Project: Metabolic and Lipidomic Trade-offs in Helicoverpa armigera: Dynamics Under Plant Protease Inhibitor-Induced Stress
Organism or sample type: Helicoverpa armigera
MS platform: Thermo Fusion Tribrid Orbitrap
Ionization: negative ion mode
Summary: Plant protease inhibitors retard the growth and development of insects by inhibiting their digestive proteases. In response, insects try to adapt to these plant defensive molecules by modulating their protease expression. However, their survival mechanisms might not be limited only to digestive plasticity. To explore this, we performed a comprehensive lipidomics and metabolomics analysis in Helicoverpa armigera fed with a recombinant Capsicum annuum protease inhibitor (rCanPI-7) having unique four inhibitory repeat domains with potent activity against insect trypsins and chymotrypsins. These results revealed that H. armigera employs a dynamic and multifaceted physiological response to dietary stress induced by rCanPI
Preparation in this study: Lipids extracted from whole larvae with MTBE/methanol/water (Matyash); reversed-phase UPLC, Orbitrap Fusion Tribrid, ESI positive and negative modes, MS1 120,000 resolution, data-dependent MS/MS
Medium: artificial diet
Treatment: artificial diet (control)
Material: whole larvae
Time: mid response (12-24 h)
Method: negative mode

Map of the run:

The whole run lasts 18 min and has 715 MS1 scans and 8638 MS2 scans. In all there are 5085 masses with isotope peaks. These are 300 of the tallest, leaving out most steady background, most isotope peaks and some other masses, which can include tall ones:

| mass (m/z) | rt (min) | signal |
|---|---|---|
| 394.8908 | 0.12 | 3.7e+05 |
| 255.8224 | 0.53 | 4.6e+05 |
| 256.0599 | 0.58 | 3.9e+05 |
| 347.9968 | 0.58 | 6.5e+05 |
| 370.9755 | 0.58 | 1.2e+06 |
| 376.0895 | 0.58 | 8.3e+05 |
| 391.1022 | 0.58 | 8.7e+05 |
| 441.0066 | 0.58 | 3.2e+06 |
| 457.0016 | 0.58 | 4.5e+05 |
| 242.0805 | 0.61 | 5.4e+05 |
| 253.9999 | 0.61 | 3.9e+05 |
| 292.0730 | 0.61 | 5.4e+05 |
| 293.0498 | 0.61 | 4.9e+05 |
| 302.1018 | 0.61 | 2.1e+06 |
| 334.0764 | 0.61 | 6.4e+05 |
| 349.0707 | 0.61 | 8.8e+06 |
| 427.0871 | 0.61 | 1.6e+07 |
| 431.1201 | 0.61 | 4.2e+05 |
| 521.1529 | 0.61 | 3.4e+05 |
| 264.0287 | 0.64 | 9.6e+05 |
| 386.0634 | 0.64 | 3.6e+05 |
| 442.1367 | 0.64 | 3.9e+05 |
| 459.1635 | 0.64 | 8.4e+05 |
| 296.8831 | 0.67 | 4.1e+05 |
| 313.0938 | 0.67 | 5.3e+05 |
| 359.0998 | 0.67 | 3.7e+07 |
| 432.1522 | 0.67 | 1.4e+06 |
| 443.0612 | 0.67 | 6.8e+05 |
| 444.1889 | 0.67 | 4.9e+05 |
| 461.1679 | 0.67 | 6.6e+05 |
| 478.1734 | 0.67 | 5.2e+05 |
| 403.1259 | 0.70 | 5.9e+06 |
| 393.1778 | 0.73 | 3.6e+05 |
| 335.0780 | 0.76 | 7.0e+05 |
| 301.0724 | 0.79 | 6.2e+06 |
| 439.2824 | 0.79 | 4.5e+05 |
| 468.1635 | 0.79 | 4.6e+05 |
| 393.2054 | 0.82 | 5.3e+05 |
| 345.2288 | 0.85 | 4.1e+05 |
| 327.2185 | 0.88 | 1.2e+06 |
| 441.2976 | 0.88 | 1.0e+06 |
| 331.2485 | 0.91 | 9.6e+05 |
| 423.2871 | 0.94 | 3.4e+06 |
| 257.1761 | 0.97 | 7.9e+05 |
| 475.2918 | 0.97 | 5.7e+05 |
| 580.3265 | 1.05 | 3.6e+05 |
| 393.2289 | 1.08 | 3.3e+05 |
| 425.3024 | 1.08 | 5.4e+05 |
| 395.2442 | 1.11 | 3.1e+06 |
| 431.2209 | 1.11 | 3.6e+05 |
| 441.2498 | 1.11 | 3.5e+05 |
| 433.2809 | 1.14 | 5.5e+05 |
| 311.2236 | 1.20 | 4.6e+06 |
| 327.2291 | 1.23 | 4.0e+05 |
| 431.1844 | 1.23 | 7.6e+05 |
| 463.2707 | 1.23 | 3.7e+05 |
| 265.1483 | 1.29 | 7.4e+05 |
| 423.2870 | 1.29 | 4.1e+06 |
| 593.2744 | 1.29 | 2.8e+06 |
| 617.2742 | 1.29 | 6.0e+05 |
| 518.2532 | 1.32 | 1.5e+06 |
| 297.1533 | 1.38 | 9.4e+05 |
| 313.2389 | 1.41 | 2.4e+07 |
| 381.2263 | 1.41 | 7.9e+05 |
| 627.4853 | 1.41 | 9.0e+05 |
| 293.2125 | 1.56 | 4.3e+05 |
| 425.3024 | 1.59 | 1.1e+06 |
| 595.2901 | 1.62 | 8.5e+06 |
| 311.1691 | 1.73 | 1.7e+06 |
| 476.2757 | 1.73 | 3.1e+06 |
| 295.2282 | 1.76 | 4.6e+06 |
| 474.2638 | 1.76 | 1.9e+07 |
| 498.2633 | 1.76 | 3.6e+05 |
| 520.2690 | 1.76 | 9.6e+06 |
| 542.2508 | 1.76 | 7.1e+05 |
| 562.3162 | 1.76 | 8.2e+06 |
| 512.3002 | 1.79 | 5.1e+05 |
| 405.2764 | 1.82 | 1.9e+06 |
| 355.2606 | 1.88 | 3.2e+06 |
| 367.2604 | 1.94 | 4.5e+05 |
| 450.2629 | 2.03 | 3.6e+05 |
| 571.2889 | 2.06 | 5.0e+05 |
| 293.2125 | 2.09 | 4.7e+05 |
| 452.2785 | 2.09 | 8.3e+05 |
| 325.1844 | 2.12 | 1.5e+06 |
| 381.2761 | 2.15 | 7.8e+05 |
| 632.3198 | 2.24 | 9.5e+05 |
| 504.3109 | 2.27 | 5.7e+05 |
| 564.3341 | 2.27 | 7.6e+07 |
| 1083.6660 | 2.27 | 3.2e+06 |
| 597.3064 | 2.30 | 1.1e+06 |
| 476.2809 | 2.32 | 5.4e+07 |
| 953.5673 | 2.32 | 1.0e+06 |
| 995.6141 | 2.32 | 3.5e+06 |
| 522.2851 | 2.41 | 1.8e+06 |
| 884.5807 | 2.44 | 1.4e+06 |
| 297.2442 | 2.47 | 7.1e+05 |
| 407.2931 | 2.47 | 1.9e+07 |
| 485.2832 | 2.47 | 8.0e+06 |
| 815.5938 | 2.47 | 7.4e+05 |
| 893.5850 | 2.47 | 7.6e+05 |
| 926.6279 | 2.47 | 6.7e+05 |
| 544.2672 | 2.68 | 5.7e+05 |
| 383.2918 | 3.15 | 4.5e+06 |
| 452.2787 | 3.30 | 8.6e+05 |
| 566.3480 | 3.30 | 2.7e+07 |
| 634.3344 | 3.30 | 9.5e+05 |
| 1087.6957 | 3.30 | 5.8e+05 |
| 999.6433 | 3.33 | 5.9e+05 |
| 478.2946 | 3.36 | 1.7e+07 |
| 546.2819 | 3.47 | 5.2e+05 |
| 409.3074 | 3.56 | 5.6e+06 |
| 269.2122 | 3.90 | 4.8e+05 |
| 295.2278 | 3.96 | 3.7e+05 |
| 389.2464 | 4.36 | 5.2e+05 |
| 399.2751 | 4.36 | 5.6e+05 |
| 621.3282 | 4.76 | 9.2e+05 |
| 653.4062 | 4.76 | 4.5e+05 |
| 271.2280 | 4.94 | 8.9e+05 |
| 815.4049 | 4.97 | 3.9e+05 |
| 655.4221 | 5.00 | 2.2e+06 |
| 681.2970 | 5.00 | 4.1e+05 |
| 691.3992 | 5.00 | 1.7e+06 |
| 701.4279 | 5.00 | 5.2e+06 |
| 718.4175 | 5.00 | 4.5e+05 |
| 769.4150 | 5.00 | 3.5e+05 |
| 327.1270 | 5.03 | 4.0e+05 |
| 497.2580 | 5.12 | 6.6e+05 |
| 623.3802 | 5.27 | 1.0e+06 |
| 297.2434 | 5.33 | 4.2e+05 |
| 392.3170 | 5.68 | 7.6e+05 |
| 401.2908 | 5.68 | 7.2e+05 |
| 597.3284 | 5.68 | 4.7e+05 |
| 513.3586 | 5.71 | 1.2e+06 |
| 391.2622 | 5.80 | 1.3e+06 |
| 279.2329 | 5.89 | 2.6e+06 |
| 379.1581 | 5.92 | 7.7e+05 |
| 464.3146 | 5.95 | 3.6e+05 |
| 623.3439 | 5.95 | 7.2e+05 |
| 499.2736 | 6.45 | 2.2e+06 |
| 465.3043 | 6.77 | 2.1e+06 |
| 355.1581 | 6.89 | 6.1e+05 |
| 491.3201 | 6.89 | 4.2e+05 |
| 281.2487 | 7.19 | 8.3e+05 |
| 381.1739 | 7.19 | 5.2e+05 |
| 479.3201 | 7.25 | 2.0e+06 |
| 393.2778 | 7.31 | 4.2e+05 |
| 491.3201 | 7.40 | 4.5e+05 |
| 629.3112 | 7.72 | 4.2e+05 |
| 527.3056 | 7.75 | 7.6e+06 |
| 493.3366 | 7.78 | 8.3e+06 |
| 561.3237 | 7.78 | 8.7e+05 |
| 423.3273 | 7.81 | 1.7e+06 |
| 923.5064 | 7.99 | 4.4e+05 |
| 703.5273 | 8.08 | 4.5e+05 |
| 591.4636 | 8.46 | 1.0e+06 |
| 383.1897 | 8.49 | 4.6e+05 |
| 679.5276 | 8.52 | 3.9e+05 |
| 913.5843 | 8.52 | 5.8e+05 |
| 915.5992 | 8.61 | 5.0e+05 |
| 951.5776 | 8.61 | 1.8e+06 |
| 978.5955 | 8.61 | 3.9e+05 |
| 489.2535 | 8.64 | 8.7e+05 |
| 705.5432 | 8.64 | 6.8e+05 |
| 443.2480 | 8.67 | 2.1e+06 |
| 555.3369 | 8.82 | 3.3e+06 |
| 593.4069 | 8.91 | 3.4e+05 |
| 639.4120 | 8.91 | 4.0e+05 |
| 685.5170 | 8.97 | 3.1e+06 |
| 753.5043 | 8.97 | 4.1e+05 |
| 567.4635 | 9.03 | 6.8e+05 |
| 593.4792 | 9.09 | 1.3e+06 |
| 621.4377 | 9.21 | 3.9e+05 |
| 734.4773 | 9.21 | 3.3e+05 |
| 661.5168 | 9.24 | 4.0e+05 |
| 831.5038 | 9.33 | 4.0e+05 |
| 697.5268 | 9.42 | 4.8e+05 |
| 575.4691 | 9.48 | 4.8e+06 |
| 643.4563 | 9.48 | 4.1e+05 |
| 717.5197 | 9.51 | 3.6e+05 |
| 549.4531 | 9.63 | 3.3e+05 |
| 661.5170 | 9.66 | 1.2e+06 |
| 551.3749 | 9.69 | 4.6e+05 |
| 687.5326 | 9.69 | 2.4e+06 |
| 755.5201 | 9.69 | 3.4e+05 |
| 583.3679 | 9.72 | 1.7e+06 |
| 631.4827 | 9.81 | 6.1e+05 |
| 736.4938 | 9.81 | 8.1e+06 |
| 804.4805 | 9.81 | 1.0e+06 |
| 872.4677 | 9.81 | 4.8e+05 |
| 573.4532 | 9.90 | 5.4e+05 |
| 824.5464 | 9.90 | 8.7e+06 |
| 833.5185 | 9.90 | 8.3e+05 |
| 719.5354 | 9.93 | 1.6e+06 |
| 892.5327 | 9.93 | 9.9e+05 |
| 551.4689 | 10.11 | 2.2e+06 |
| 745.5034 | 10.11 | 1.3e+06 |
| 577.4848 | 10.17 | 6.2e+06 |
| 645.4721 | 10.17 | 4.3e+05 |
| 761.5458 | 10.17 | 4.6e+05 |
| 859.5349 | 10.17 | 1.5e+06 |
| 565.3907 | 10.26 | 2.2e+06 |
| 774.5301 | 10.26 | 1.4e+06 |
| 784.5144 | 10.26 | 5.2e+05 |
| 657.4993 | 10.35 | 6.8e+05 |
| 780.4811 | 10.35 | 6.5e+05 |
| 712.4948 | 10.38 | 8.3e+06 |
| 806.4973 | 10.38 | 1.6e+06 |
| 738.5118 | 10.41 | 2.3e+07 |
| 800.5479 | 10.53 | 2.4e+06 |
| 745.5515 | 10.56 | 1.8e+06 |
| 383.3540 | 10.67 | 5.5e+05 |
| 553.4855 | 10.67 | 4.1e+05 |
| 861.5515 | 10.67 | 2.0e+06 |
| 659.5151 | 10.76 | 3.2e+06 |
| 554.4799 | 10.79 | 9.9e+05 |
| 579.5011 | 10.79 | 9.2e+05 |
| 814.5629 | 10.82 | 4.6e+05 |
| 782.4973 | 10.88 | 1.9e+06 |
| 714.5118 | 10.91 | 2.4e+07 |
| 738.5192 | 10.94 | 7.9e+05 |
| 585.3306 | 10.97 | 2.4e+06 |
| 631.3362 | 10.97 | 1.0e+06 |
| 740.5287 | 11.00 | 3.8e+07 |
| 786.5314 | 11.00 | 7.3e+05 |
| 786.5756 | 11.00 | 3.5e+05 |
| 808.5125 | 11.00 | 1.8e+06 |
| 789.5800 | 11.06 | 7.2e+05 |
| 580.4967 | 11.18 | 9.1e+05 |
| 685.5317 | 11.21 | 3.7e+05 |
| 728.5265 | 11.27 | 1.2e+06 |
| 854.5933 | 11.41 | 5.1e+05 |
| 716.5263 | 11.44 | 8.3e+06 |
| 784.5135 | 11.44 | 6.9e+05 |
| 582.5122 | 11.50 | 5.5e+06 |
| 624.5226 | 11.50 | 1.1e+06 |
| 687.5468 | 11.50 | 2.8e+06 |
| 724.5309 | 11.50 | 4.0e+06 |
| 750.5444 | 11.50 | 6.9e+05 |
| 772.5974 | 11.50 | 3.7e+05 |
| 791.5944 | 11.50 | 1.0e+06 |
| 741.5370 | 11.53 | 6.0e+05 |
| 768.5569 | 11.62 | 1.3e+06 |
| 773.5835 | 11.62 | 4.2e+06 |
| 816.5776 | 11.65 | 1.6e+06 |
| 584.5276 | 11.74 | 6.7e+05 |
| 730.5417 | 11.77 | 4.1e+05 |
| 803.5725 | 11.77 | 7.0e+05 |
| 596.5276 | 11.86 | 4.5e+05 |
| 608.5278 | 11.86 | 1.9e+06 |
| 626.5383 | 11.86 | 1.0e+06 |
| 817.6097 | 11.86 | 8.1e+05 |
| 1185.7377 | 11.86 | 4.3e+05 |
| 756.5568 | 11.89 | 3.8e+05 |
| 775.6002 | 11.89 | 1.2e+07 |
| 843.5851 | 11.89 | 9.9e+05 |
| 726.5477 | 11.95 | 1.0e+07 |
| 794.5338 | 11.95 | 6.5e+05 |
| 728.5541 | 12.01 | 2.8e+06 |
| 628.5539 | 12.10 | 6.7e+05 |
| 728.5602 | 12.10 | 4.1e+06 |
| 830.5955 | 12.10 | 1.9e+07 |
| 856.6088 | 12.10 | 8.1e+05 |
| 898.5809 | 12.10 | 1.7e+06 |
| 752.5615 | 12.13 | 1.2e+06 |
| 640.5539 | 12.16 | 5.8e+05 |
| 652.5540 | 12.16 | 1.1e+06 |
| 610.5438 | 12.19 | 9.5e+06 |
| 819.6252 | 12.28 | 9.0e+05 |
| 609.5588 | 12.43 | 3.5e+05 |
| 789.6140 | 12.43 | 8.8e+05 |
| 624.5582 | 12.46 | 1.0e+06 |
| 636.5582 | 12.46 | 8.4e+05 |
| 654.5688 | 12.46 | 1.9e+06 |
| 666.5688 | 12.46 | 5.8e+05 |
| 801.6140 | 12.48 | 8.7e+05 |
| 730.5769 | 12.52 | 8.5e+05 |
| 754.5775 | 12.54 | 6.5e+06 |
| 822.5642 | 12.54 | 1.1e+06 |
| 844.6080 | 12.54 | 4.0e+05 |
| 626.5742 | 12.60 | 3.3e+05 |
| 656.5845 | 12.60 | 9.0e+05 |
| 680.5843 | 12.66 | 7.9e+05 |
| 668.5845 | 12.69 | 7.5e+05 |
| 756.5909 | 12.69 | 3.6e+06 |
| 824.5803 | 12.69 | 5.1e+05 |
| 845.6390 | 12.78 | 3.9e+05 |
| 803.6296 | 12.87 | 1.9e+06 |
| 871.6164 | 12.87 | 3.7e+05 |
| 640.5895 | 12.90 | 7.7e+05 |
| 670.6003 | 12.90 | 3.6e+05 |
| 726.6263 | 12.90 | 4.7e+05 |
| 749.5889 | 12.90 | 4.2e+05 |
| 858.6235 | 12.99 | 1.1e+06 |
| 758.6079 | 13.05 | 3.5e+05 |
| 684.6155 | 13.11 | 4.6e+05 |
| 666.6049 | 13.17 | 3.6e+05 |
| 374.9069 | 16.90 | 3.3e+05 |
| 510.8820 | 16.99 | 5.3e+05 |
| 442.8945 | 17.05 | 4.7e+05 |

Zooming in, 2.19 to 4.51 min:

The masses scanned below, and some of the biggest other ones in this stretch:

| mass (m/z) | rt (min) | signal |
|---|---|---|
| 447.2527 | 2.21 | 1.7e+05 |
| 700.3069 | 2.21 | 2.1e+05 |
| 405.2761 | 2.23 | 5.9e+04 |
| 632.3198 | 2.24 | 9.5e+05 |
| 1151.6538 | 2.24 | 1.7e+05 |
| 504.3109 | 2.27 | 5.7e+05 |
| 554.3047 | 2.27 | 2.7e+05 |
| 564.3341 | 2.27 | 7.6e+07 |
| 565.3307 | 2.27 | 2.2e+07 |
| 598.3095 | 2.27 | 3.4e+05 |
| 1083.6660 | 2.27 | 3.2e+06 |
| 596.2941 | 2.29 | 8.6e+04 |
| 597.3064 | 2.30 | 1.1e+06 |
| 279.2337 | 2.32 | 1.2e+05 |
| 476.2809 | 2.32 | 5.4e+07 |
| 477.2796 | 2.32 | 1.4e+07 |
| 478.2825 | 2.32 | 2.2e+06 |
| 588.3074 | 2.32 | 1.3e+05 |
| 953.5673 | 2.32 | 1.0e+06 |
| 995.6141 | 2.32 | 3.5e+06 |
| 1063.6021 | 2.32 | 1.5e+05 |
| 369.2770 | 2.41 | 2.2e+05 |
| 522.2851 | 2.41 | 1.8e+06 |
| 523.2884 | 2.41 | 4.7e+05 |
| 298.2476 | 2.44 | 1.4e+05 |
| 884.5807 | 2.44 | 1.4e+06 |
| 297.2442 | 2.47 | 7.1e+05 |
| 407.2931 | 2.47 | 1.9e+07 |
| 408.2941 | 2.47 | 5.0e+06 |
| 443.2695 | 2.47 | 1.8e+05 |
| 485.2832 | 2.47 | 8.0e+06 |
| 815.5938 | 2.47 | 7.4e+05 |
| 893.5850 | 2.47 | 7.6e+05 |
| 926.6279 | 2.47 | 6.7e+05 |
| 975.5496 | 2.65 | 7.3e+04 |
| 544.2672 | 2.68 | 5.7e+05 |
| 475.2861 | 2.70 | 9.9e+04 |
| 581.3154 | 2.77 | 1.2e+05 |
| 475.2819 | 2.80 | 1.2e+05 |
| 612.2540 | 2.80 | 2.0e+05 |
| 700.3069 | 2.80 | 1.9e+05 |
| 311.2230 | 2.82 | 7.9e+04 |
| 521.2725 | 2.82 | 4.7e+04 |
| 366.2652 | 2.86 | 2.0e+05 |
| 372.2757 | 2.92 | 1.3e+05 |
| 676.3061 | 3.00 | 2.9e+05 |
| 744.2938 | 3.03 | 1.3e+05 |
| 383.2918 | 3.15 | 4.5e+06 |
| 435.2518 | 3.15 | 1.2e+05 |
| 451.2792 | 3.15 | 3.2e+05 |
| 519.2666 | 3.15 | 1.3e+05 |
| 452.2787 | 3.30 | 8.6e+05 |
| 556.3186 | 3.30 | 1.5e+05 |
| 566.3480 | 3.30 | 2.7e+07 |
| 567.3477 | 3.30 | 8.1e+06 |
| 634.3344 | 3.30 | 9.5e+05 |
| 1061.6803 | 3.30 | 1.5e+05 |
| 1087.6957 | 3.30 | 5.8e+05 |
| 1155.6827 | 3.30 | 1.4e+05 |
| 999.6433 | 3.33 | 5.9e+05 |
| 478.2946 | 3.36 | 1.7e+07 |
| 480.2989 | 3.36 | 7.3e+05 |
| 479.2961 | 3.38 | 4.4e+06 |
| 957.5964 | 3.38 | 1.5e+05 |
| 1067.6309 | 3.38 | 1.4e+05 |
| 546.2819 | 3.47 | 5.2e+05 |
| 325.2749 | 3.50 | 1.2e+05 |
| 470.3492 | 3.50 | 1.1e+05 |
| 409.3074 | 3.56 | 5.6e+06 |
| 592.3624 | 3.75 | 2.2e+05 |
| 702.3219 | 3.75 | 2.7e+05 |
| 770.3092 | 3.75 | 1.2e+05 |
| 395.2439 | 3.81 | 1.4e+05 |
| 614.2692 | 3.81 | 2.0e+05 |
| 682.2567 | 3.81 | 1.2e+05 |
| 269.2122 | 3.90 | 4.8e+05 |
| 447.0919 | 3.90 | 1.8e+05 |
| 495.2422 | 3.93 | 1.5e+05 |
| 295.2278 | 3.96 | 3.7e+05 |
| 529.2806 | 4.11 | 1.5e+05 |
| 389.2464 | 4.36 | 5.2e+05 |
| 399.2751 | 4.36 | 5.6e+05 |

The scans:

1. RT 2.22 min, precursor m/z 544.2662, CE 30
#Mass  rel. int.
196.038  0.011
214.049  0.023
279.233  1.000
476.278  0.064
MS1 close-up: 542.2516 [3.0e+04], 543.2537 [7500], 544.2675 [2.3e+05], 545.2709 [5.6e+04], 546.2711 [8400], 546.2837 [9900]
Likely the lipid LPE 18:2 (C23H44NO7P, [M-H+HCOONa]-). Another ion of the same compound would help confirm this.
Fragment ions: 279.233 C18H31O2-

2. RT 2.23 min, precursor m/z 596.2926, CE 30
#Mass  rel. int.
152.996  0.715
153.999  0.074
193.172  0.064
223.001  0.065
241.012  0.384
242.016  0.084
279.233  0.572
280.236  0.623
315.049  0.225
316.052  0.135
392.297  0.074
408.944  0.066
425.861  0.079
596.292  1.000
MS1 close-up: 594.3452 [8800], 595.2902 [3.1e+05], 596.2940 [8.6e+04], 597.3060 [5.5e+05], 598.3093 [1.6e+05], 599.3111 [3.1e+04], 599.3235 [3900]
The ion is C27H48O12P-. The selected precursor is its M+1 isotope peak.

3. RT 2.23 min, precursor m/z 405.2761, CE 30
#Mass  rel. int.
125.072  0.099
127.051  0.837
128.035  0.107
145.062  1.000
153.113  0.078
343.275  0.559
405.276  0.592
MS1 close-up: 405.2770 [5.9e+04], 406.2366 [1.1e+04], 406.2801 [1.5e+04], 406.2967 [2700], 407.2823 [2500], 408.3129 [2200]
Likely the lipid FA 18:3 amide of glutamine (C23H38N2O4, [M-H]-).
Fragment ions: 125.072 C6H9N2O-; 127.051 C5H7N2O2-; 128.035 C5H6NO3-; 145.062 C5H9N2O3-; 343.275 C22H35N2O- (CH2O3 lost); 405.276 C23H37N2O4- precursor

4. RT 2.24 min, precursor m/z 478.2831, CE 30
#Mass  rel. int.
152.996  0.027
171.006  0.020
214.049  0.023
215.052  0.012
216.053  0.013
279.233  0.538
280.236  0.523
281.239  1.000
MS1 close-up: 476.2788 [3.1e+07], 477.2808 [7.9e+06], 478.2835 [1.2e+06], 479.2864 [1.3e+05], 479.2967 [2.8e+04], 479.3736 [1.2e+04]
Likely the lipid LPE 18:2 (C23H44NO7P, [M-H]-). The selected precursor is its M+2 isotope peak.

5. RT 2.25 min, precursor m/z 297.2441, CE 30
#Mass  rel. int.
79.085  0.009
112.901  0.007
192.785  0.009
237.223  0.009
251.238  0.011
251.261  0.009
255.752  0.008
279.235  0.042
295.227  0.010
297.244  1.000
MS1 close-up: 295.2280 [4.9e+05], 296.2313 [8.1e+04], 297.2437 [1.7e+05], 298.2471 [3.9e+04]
The ion is C18H33O3-. A better scan would help confirm this.

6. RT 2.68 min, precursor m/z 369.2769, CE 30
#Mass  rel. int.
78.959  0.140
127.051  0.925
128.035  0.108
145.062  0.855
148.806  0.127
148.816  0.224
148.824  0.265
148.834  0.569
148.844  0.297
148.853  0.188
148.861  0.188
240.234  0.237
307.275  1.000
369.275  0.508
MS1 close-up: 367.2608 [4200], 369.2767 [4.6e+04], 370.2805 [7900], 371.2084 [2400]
Mass differences fit C5H7NO3 to 240.234. Tentative formulas, best first: C20H37N2O4-, score 0.50. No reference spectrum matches.

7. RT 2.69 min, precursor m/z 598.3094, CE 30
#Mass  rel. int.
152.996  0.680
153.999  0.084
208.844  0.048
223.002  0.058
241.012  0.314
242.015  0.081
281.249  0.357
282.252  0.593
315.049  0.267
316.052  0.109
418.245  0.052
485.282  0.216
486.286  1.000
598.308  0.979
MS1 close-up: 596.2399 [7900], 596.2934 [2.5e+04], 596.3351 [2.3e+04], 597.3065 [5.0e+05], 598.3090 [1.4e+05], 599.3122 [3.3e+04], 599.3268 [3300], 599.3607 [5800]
The ion is C27H50O12P-. The selected precursor is its M+1 isotope peak.

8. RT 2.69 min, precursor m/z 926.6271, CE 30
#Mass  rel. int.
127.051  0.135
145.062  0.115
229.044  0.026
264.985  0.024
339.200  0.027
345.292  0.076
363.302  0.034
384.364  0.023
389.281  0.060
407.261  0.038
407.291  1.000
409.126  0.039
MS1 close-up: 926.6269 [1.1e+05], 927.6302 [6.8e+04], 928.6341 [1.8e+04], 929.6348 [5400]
No confident formula. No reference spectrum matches.

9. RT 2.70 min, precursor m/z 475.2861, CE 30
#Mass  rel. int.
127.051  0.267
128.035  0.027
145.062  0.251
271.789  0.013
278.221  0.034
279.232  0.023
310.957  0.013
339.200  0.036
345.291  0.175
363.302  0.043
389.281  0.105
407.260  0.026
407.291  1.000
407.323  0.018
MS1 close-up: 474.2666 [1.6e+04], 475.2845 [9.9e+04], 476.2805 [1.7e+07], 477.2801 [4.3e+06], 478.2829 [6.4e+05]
Tentative formulas, best first: C23H43N2O6S-, score 0.17. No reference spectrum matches.

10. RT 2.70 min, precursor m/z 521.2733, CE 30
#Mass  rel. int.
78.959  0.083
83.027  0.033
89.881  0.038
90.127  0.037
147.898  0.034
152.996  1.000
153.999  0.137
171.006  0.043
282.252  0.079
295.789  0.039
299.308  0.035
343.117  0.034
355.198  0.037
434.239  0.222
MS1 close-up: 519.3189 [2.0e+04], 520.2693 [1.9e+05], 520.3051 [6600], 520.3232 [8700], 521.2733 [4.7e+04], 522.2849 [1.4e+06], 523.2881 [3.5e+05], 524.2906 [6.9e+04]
Likely the lipid LPS 18:2 (C24H44NO9P, [M-H]-). The selected precursor is its M+1 isotope peak.

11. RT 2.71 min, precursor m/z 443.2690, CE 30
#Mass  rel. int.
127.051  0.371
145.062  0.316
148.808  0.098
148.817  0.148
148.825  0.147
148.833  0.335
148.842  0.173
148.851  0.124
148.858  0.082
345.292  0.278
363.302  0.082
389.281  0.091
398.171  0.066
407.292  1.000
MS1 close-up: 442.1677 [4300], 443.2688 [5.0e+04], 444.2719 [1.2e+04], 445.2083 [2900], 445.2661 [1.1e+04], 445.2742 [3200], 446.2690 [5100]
Likely the lipid FA 18:2 amide of glutamine (C23H40N2O4, [M+Cl]-). Another ion of the same compound would help confirm this.
Fragment ions: 127.051 C5H7N2O2-; 145.062 C5H9N2O3-; 345.292 C22H37N2O- (CH3ClO3 lost); 363.302 C22H39N2O2- (CHClO2 lost); 389.281 C23H37N2O3-; 407.292 C23H39N2O4- (HCl lost)

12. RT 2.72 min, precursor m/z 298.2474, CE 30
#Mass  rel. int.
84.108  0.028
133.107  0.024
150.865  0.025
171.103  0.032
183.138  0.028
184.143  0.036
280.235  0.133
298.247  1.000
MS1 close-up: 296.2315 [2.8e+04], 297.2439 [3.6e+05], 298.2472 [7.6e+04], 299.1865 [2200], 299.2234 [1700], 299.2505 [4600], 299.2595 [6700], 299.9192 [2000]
The ion is C18H33O3-. The selected precursor is its M+1 isotope peak.

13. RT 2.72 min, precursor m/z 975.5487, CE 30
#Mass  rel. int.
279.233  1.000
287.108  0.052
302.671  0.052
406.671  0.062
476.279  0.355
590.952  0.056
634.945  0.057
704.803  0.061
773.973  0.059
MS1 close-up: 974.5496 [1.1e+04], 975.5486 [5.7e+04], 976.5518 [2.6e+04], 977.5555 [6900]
This mass peaks at the same time as that of scan 1, and the two masses fit one molecule, C23H44NO7P, as [M-H+HCOONa]- there and [2M+Na-2H]- here. The ion is then C46H86N2NaO14P2-.
Fragment ions: 279.233 C18H31O2-

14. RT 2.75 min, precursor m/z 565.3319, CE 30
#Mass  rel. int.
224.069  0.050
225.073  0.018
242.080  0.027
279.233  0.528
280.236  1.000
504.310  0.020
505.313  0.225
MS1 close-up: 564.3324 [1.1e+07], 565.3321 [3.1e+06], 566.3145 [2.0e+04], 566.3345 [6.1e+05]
The ion is C27H51NO9P-. The selected precursor is its M+1 isotope peak.

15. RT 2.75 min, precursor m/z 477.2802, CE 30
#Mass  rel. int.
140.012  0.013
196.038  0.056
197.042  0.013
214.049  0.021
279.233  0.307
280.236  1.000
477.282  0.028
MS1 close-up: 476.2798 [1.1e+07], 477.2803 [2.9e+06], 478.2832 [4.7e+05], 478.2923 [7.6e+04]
The ion is C23H43NO7P-. The selected precursor is its M+1 isotope peak.

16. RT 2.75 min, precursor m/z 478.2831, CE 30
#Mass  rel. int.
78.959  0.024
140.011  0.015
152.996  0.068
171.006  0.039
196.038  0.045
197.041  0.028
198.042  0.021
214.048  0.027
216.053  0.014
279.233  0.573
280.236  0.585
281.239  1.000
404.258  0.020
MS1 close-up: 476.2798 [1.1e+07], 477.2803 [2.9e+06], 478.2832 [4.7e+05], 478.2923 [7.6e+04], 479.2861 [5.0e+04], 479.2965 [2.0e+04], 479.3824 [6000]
Tentatively the lipid LPE 18:2 (C23H44NO7P, [M-H]-). The selected precursor is its M+2 isotope peak.

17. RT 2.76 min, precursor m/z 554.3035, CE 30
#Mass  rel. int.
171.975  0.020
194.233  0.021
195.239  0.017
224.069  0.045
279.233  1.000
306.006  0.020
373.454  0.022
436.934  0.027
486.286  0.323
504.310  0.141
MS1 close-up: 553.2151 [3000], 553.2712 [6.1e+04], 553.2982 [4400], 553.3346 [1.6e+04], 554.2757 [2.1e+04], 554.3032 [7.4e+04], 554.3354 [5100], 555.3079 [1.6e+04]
Tentatively the lipid LPC 18:2 (C26H50NO7P, [M+Cl]-). A better scan would help confirm this.
Fragment ions: 279.233 C18H31O2-

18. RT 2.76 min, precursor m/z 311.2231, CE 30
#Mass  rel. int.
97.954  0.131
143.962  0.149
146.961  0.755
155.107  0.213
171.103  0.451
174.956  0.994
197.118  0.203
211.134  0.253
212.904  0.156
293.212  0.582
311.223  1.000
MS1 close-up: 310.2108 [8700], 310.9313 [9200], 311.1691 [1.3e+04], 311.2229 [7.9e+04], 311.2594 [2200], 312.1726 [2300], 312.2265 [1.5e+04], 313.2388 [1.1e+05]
Ion formula probably C18H31O4-. May be an in-source fragment.

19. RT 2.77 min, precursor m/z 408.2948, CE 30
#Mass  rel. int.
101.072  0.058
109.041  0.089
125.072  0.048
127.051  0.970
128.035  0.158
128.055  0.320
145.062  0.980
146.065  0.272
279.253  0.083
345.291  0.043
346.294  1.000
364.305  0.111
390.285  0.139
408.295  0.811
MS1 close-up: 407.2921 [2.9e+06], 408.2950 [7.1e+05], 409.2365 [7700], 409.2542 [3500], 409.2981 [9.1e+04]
The ion is C23H39N2O4-. The selected precursor is its M+1 isotope peak.

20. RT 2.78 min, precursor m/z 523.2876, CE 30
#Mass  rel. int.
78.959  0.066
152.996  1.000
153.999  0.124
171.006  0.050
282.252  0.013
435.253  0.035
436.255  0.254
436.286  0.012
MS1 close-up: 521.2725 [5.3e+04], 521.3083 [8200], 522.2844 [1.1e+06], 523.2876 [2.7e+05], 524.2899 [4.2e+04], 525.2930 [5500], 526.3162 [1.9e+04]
The ion is C24H45NO9P-. The selected precursor is its M+1 isotope peak.

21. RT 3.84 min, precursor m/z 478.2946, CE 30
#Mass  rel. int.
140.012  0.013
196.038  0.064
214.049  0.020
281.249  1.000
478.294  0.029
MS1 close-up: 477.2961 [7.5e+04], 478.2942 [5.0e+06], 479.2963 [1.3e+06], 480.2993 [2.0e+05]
Tentatively the lipid LPE 18:1 (C23H46NO7P, [M-H]-).
Fragment ions: 196.038 C5H11NO5P-; 281.249 C18H33O2-; 478.294 C23H45NO7P- precursor

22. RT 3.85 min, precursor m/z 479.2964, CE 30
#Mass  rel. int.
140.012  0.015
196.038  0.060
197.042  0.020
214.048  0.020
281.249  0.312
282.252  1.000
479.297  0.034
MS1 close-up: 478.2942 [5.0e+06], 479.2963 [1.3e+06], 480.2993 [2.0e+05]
The ion is C23H45NO7P-. The selected precursor is its M+1 isotope peak.

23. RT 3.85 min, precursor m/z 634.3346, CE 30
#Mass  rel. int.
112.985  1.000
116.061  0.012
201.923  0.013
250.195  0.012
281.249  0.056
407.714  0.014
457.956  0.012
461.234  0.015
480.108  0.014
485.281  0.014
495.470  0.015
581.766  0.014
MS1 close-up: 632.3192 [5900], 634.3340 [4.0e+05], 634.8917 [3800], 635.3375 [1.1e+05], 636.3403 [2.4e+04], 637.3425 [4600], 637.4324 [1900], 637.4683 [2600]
Ion formula probably C28H54NNaO11P-. Another ion of the same compound would help confirm this.
Fragment ions: 112.985 C2H2NaO4-; 281.249 C18H33O2-

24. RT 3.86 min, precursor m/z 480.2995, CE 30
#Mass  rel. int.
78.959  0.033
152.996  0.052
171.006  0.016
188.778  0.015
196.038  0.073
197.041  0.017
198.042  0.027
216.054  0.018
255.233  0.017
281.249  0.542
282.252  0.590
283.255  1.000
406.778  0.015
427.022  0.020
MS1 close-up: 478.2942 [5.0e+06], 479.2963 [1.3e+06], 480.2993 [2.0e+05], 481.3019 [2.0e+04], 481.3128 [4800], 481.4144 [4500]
Tentatively the lipid LPE 18:1 (C23H46NO7P, [M-H]-). The selected precursor is its M+2 isotope peak.

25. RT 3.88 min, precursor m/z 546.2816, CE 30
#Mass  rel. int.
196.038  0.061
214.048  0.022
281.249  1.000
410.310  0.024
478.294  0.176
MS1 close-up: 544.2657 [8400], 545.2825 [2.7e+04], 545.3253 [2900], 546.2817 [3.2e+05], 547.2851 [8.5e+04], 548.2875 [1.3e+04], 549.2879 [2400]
Tentatively the lipid LPE 18:1 (C23H46NO7P, [M-H+HCOONa]-). Another ion of the same compound would help confirm this.
Fragment ions: 281.249 C18H33O2-; 478.294 C23H45NO7P- (CHNaO2 lost)

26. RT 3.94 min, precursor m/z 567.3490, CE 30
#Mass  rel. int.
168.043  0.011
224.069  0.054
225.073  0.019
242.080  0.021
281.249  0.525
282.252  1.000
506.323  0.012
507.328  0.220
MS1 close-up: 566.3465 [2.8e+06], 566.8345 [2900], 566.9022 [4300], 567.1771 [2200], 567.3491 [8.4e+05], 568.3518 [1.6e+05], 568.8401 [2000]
The ion is C27H53NO9P-. The selected precursor is its M+1 isotope peak.

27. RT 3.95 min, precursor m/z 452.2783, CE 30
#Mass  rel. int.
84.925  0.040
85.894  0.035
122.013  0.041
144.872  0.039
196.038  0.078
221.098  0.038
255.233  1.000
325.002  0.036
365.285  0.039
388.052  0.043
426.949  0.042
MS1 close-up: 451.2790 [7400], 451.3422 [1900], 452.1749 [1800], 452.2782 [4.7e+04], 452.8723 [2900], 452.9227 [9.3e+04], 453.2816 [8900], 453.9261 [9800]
lysophosphatidylethanolamine; LPE 16:0; C21H44NO7P; [M-H]-.
Fragment ions: 196.038 C5H11NO5P-; 255.233 C16H31O2-

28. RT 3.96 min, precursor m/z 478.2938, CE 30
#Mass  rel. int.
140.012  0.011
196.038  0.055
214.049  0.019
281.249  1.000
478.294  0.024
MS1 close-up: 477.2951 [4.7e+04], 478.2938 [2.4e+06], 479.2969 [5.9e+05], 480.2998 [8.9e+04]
Tentatively the lipid LPE 18:1 (C23H46NO7P, [M-H]-).
Fragment ions: 196.038 C5H11NO5P-; 281.249 C18H33O2-; 478.294 C23H45NO7P- precursor

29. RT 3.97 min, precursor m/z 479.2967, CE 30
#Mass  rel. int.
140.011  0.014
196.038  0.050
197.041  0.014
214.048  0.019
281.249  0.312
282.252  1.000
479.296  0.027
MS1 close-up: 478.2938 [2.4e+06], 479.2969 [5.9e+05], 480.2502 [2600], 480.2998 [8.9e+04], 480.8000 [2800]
The ion is C23H45NO7P-. The selected precursor is its M+1 isotope peak.

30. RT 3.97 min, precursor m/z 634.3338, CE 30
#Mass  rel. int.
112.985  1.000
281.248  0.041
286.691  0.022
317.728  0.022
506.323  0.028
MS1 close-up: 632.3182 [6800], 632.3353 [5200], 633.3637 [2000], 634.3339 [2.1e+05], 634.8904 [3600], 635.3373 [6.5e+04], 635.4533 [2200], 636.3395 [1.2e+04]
Ion formula probably C28H54NNaO11P-. Another ion of the same compound would help confirm this.
Fragment ions: 112.985 C2H2NaO4-; 281.248 C18H33O2-

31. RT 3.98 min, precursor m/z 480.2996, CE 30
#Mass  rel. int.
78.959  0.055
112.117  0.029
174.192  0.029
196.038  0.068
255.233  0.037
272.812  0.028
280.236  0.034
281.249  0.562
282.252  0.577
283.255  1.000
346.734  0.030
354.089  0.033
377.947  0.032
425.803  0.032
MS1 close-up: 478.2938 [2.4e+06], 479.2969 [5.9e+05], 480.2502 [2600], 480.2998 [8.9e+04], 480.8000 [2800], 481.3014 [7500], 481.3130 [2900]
The ion is C23H45NO7P-. The selected precursor is its M+2 isotope peak.

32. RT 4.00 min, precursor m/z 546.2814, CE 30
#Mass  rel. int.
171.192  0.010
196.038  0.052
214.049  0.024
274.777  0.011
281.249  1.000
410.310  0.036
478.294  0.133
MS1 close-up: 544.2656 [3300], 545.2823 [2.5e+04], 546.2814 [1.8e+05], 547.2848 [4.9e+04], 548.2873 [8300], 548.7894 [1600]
Likely the lipid LPE 18:1 (C23H46NO7P, [M-H+HCOONa]-). Another ion of the same compound would help confirm this.
Fragment ions: 281.249 C18H33O2-

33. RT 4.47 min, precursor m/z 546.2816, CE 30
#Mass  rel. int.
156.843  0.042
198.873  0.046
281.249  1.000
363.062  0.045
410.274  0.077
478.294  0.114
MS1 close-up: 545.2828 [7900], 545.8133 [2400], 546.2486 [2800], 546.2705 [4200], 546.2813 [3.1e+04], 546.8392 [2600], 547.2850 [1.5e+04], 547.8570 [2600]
Likely the lipid LPE 18:1 (C23H46NO7P, [M-H+HCOONa]-). Another ion of the same compound would help confirm this.
Fragment ions: 281.249 C18H33O2-; 478.294 C23H45NO7P- (CHNaO2 lost)

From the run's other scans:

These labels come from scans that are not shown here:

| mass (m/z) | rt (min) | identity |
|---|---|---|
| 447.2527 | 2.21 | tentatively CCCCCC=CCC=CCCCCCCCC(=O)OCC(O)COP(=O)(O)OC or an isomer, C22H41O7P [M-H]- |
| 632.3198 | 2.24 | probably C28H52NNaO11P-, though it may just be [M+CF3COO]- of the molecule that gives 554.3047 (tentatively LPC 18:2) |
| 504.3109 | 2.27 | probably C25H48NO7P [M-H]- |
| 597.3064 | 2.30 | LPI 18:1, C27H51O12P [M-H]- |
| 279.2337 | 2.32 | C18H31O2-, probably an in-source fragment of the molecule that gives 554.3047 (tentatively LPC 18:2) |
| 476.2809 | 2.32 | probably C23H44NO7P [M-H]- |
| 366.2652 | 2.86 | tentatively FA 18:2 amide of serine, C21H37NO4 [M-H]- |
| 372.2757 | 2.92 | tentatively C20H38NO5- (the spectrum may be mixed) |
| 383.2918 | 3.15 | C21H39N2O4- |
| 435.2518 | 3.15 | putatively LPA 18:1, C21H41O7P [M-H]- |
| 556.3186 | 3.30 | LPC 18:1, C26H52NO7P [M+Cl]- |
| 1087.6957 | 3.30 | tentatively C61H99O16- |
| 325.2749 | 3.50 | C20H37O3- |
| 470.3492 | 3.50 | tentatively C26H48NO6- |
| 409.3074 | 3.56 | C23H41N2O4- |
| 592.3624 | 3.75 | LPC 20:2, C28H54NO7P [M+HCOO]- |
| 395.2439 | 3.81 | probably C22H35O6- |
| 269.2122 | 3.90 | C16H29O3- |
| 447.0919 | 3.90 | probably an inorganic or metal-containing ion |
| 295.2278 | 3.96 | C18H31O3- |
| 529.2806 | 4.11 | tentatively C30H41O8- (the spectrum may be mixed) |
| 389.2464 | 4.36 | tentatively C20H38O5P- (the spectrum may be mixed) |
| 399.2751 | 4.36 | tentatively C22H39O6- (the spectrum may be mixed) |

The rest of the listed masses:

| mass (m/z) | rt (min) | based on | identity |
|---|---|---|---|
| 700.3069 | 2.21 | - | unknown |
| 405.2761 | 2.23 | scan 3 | likely FA 18:3 amide of glutamine, C23H38N2O4 [M-H]- |
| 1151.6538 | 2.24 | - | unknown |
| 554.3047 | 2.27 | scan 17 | tentatively LPC 18:2, C26H50NO7P [M+Cl]- |
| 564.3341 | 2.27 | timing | probably [M+HCOO]- of the molecule that gives 554.3047 (tentatively LPC 18:2) |
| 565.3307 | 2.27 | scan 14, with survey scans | probably an isotope peak of 564.3341 |
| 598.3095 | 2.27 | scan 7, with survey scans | probably an isotope peak of 597.3064 |
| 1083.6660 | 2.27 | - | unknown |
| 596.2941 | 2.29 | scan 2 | perhaps an isotope peak of C27H48O12P- |
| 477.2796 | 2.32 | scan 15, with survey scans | probably an isotope peak of 476.2809 |
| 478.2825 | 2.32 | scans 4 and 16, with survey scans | probably an isotope peak of 476.2809 |
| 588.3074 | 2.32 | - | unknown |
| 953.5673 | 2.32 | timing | probably [2M-H]- of the molecule that gives 476.2809 (C23H44NO7P) |
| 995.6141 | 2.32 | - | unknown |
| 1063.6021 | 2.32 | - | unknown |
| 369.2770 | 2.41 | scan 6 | unknown |
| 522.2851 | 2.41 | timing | probably [M+HCOO]- of the molecule that gives 476.2809 (C23H44NO7P) |
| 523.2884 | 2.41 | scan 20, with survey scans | probably an isotope peak of 522.2851 |
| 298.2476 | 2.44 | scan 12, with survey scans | probably an isotope peak of 297.2442 |
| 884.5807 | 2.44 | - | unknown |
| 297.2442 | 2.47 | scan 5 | probably C18H33O3- |
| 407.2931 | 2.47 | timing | probably [M-H]- of the molecule that gives 443.2695 (likely FA 18:2 amide of glutamine) |
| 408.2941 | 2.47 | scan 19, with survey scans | probably an isotope peak of 407.2931 |
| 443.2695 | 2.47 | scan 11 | likely FA 18:2 amide of glutamine, C23H40N2O4 [M+Cl]- |
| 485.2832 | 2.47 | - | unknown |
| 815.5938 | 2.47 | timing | probably [2M-H]- of the molecule that gives 443.2695 (likely FA 18:2 amide of glutamine) |
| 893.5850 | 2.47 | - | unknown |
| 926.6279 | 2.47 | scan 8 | unknown |
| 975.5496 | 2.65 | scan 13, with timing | probably [2M+Na-2H]- of the molecule that gives 544.2672 (likely LPE 18:2) |
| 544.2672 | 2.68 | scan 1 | likely LPE 18:2, C23H44NO7P [M-H+HCOONa]- |
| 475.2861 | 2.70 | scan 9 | unknown |
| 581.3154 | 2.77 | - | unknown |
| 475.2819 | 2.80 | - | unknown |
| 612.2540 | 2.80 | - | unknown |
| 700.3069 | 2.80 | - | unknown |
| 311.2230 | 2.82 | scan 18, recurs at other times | tentatively C18H31O4- (perhaps background, or a peak's tail) |
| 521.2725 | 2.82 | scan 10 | perhaps an isotope peak of C24H43NO9P- |
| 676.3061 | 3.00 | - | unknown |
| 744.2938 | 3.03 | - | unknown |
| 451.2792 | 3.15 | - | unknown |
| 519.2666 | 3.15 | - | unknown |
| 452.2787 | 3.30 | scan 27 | LPE 16:0, C21H44NO7P [M-H]- |
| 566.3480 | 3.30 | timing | probably [M+HCOO]- of the molecule that gives 556.3186 (LPC 18:1) |
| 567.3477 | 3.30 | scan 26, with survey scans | probably an isotope peak of 566.3480 |
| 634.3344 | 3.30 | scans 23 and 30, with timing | tentatively C28H54NNaO11P-, though it may just be [M+CF3COO]- of the molecule that gives 556.3186 (LPC 18:1) |
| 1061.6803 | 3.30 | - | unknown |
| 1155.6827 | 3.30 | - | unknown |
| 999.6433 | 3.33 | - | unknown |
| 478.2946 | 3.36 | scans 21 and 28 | tentatively LPE 18:1, C23H46NO7P [M-H]- |
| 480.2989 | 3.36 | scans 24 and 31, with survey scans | probably an isotope peak of 478.2946 |
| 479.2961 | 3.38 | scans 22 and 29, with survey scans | probably an isotope peak of 478.2946 |
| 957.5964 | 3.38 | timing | probably [2M-H]- of the molecule that gives 546.2819 (likely LPE 18:1) |
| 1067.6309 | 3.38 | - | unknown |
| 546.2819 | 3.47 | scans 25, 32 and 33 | likely LPE 18:1, C23H46NO7P [M-H+HCOONa]- |
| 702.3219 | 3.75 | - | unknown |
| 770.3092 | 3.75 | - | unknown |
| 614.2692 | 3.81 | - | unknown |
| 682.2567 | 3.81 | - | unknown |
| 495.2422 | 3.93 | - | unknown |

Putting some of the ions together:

- At 2.27 min, 3 masses probably come from one molecule, tentatively LPC 18:2 (C26H50NO7P): 554.3047 [M+Cl]-, 564.3341 [M+HCOO]- and 279.2337 fragment.
- At 2.32 min, 3 masses probably come from one molecule, C23H44NO7P: 476.2809 [M-H]-, 522.2851 [M+HCOO]- and 953.5673 [2M-H]-.
- At 2.47 min, 3 masses probably come from one molecule, likely FA 18:2 amide of glutamine (C23H40N2O4): 443.2695 [M+Cl]-, 407.2931 [M-H]- and 815.5938 [2M-H]-.
- At 2.68 min, 2 masses probably come from one molecule, likely LPE 18:2 (C23H44NO7P): 544.2672 [M-H+HCOONa]- and 975.5496 [2M+Na-2H]-.
- At 3.30 min, 2 masses probably come from one molecule, LPC 18:1 (C26H52NO7P): 556.3186 [M+Cl]- and 566.3480 [M+HCOO]-.
- At 3.47 min, 2 masses probably come from one molecule, likely LPE 18:1 (C23H46NO7P): 546.2819 [M-H+HCOONa]- and 957.5964 [2M-H]-.